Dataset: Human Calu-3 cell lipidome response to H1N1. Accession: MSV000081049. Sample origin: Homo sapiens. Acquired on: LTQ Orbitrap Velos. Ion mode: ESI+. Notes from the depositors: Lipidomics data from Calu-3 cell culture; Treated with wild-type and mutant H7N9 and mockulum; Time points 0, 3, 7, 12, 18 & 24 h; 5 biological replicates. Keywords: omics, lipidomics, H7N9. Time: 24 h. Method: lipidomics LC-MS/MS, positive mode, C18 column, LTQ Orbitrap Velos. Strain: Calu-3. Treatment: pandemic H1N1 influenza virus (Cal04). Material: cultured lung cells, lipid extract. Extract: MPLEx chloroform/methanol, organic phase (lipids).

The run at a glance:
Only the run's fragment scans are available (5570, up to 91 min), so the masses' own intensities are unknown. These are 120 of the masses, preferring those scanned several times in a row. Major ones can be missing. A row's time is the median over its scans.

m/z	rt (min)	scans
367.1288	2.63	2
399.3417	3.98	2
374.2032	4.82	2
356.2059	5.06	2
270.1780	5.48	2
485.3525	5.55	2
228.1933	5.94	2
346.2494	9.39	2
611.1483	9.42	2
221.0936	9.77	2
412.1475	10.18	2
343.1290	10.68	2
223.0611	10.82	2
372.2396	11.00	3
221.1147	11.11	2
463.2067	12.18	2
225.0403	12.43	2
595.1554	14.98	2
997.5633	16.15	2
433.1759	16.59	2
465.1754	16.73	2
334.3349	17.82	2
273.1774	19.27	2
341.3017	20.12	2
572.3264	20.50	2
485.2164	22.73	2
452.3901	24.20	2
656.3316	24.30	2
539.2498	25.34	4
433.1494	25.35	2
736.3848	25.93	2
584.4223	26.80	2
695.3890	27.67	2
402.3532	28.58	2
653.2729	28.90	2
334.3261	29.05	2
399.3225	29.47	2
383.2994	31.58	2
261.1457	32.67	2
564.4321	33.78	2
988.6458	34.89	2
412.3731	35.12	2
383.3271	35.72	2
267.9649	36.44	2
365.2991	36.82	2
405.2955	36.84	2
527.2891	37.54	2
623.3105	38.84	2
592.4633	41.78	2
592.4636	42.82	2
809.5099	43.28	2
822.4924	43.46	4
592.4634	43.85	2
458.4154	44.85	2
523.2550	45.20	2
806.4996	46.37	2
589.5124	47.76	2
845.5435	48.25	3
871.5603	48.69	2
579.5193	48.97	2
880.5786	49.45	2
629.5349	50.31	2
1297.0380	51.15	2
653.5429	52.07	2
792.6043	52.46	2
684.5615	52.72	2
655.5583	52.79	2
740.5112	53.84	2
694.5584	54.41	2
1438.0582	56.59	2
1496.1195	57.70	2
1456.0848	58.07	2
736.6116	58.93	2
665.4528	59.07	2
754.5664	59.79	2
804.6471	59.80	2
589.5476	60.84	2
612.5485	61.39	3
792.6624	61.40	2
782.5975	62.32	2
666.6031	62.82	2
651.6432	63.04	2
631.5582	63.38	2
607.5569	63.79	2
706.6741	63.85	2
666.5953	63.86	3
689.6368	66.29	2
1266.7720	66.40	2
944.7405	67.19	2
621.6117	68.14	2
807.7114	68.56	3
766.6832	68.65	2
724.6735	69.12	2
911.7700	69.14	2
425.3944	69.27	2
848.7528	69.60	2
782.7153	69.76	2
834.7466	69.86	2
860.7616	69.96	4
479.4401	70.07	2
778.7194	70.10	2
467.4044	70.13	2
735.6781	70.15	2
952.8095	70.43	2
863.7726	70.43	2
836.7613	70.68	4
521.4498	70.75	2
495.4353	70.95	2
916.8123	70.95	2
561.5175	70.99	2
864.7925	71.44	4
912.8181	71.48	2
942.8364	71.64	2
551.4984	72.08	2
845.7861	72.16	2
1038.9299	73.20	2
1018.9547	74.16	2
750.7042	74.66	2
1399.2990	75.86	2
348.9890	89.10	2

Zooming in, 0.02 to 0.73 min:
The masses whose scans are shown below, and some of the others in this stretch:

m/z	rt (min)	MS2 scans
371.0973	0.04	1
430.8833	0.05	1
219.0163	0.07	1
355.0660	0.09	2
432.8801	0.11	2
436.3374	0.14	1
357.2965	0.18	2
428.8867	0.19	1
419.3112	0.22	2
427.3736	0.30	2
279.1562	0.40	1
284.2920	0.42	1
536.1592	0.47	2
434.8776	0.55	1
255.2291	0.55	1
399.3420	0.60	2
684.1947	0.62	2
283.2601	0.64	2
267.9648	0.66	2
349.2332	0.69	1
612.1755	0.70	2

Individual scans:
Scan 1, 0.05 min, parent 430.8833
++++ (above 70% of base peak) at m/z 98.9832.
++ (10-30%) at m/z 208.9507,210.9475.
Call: Likely inorganic or metal-containing ion.

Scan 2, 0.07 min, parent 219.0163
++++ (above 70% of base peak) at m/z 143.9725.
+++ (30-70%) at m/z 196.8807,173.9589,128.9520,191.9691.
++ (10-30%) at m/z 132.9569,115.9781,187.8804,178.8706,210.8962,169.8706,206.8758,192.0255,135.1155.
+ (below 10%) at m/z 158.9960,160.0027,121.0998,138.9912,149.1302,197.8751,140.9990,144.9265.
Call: Likely inorganic or metal-containing ion.

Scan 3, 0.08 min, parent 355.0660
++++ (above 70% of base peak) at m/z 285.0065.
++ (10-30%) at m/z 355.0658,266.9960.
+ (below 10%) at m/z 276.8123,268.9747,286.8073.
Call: Likely siloxane background ion.

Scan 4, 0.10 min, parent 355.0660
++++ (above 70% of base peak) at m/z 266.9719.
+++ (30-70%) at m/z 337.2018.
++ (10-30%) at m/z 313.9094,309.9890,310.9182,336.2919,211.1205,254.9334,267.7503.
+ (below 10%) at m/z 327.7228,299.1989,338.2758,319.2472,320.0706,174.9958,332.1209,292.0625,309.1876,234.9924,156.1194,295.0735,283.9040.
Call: Likely siloxane background ion. This scan alone may not settle the call.

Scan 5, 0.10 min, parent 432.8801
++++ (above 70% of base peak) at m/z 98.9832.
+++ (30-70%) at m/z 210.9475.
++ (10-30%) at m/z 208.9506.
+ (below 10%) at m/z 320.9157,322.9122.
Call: Likely inorganic or metal-containing ion.

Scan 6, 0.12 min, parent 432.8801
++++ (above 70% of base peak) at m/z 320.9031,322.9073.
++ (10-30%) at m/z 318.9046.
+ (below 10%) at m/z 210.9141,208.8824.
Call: Likely inorganic or metal-containing ion. This scan alone may not settle the call.

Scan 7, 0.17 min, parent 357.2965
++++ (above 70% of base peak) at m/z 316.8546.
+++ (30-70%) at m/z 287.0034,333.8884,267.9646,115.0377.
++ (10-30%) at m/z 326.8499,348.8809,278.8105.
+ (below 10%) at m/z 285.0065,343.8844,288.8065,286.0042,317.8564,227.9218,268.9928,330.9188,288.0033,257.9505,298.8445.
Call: Ion formula probably C21H41O4+. Much of the strong signal is not assigned to this ion.

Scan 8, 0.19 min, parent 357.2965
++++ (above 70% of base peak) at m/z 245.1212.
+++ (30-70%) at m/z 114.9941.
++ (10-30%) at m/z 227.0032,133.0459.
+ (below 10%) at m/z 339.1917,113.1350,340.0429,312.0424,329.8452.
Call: Ion formula C21H41O4+; adduct and structure open. This scan alone may not settle the call. Much of the strong signal is not assigned to this ion.

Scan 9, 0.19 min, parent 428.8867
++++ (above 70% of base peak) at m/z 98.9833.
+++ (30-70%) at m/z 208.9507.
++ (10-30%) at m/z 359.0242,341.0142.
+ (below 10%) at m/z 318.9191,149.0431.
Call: Ion formula C9H16Cl6O4P+; adduct and structure open.

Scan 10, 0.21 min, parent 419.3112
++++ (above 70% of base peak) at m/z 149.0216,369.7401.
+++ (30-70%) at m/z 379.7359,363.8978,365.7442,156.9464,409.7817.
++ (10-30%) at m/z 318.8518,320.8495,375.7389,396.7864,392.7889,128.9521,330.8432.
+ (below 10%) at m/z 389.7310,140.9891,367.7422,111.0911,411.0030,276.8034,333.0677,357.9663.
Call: Ion formula probably C26H43O4+. This scan alone may not settle the call. Much of the strong signal is not assigned to this ion.

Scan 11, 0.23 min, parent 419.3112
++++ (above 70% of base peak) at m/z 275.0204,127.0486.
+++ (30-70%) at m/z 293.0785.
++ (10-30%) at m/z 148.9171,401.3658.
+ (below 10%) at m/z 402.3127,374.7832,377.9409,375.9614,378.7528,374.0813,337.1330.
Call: Ion formula probably C26H43O4+. This scan alone may not settle the call. Much of the strong signal is not assigned to this ion.

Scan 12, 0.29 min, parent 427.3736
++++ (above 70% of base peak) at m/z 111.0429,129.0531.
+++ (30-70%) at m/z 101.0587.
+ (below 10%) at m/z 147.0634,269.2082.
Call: C26H51O4+; most likely C26H50O4 as [M+H]+. No structure assigned.
Structure candidates for C26H50O4 [M+H]+, most likely first:
- bis(8-methylnonyl) hexanedioate, CC(C)CCCCCCCOC(=O)CCCCC(=O)OCCCCCCCC(C)C, p=21%
- didecyl hexanedioate, CCCCCCCCCCOC(=O)CCCCC(=O)OCCCCCCCCCC, p=8%
- bis(5-methyl-2-propan-2-ylhexyl) hexanedioate, CC(C)CCC(COC(=O)CCCCC(=O)OCC(CCC(C)C)C(C)C)C(C)C, p=3%
- not listed, p=68%

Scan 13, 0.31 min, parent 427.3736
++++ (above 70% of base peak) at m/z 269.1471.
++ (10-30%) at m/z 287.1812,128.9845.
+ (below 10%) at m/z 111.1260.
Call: Ion formula C26H51O4+; adduct and structure open. This scan alone may not settle the call. Much of the strong signal is not assigned to this ion.

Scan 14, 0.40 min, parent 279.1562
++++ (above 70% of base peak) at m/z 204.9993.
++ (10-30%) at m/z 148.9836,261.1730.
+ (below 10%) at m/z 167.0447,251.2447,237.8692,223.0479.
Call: Ion formula probably C16H23O4+. This scan alone may not settle the call. Much of the strong signal is not assigned to this ion.

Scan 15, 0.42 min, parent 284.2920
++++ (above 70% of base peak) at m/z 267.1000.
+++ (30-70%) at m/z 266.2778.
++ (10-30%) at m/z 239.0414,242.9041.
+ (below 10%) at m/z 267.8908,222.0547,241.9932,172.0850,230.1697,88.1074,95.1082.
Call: Ion formula probably C18H38NO+. Much of the strong signal is not assigned to this ion.

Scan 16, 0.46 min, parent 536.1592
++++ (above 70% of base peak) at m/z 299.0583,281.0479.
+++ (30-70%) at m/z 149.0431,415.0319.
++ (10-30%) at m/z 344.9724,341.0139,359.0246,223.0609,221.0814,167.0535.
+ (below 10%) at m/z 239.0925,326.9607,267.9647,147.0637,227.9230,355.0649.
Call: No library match. No confident formula. Low-mass fragments fit 149.0431 C5H9O5+, 147.0637 C6H11O4+.

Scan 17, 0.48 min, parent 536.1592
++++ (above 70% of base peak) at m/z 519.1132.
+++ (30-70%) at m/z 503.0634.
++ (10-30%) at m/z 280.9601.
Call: Likely siloxane background ion. This scan alone may not settle the call.

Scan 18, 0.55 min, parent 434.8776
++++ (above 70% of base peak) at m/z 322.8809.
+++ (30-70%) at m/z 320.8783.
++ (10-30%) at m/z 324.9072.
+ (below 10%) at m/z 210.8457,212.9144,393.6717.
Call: Likely inorganic or metal-containing ion.

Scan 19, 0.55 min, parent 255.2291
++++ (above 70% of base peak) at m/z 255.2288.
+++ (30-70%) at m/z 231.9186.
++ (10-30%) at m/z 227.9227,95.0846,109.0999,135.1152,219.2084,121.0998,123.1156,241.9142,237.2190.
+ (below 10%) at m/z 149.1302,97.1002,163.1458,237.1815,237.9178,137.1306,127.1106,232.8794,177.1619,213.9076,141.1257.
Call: Ion formula probably C16H31O2+.

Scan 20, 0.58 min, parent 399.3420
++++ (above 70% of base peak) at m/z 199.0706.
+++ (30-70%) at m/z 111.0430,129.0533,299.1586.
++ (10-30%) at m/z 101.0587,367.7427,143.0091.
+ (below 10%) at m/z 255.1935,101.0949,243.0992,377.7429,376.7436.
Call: C24H47O4+; most likely C24H46O4 as [M+H]+. No structure assigned. Much of the strong signal is not assigned to this ion.

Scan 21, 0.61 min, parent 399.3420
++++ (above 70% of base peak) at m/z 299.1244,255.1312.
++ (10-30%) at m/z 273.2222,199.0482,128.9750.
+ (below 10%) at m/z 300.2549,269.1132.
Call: Ion formula C24H47O4+; adduct and structure open. This scan alone may not settle the call. Much of the strong signal is not assigned to this ion.

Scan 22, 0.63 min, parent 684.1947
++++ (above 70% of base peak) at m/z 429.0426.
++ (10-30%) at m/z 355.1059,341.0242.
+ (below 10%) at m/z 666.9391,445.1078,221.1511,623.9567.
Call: Likely siloxane background ion. This scan alone may not settle the call.

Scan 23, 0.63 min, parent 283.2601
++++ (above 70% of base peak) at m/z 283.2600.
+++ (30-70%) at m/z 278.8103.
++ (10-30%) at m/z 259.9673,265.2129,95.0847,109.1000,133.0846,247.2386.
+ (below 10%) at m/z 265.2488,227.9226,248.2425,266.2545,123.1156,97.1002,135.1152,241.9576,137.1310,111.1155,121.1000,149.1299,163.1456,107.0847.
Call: Ion formula probably C18H35O2+.

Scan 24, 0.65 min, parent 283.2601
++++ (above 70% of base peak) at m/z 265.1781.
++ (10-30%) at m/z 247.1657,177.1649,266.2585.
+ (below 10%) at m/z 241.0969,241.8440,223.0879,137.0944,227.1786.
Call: Ion formula probably C18H35O2+. This scan alone may not settle the call. Much of the strong signal is not assigned to this ion.

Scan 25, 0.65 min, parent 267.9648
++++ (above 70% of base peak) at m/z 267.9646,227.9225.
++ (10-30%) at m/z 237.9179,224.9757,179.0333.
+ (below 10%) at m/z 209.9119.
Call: Likely inorganic or metal-containing ion.

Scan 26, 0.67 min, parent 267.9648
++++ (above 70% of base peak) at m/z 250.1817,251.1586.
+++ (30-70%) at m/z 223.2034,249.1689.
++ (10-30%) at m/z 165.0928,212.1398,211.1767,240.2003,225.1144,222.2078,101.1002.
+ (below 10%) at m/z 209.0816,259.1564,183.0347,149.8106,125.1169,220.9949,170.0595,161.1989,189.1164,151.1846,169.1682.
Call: Likely inorganic or metal-containing ion. This scan alone may not settle the call.

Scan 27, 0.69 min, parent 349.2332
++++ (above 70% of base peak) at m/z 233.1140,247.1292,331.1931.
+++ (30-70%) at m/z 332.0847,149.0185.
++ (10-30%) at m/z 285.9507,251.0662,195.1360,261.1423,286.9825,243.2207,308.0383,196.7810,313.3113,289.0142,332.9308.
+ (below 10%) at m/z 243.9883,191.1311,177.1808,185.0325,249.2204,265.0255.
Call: Ion formula probably C21H33O4+. This scan alone may not settle the call. Much of the strong signal is not assigned to this ion.

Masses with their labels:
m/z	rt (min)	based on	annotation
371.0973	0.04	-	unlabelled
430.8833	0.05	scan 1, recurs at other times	probably an inorganic or metal-containing ion (perhaps background, or a peak's tail)
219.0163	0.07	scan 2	probably an inorganic or metal-containing ion
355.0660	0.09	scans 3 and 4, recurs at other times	probably a siloxane background ion (perhaps background, or a peak's tail)
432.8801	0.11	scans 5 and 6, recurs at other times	probably an inorganic or metal-containing ion (perhaps background, or a peak's tail)
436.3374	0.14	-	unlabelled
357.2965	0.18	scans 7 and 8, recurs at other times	tentatively C21H41O4+ (the spectrum may be mixed) (perhaps background, or a peak's tail)
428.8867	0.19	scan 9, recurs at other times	probably C9H16Cl6O4P+ (perhaps background, or a peak's tail)
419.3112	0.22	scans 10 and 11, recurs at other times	tentatively C26H43O4+ (the spectrum may be mixed) (perhaps background, or a peak's tail)
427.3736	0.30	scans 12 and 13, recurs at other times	probably C26H50O4 [M+H]+ (perhaps background, or a peak's tail)
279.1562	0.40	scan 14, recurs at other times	tentatively C16H23O4+ (the spectrum may be mixed) (perhaps background, or a peak's tail)
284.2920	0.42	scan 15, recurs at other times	tentatively C18H38NO+ (the spectrum may be mixed) (perhaps background, or a peak's tail)
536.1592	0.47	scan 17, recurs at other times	probably a siloxane background ion (perhaps background, or a peak's tail)
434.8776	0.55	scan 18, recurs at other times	probably an inorganic or metal-containing ion (perhaps background, or a peak's tail)
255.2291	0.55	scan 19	tentatively C16H31O2+
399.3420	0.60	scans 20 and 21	probably C24H46O4 [M+H]+ (the spectrum may be mixed)
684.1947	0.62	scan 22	probably a siloxane background ion
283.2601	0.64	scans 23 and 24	tentatively C18H35O2+
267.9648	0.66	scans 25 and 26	probably an inorganic or metal-containing ion
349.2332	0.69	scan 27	tentatively C21H33O4+ (the spectrum may be mixed)
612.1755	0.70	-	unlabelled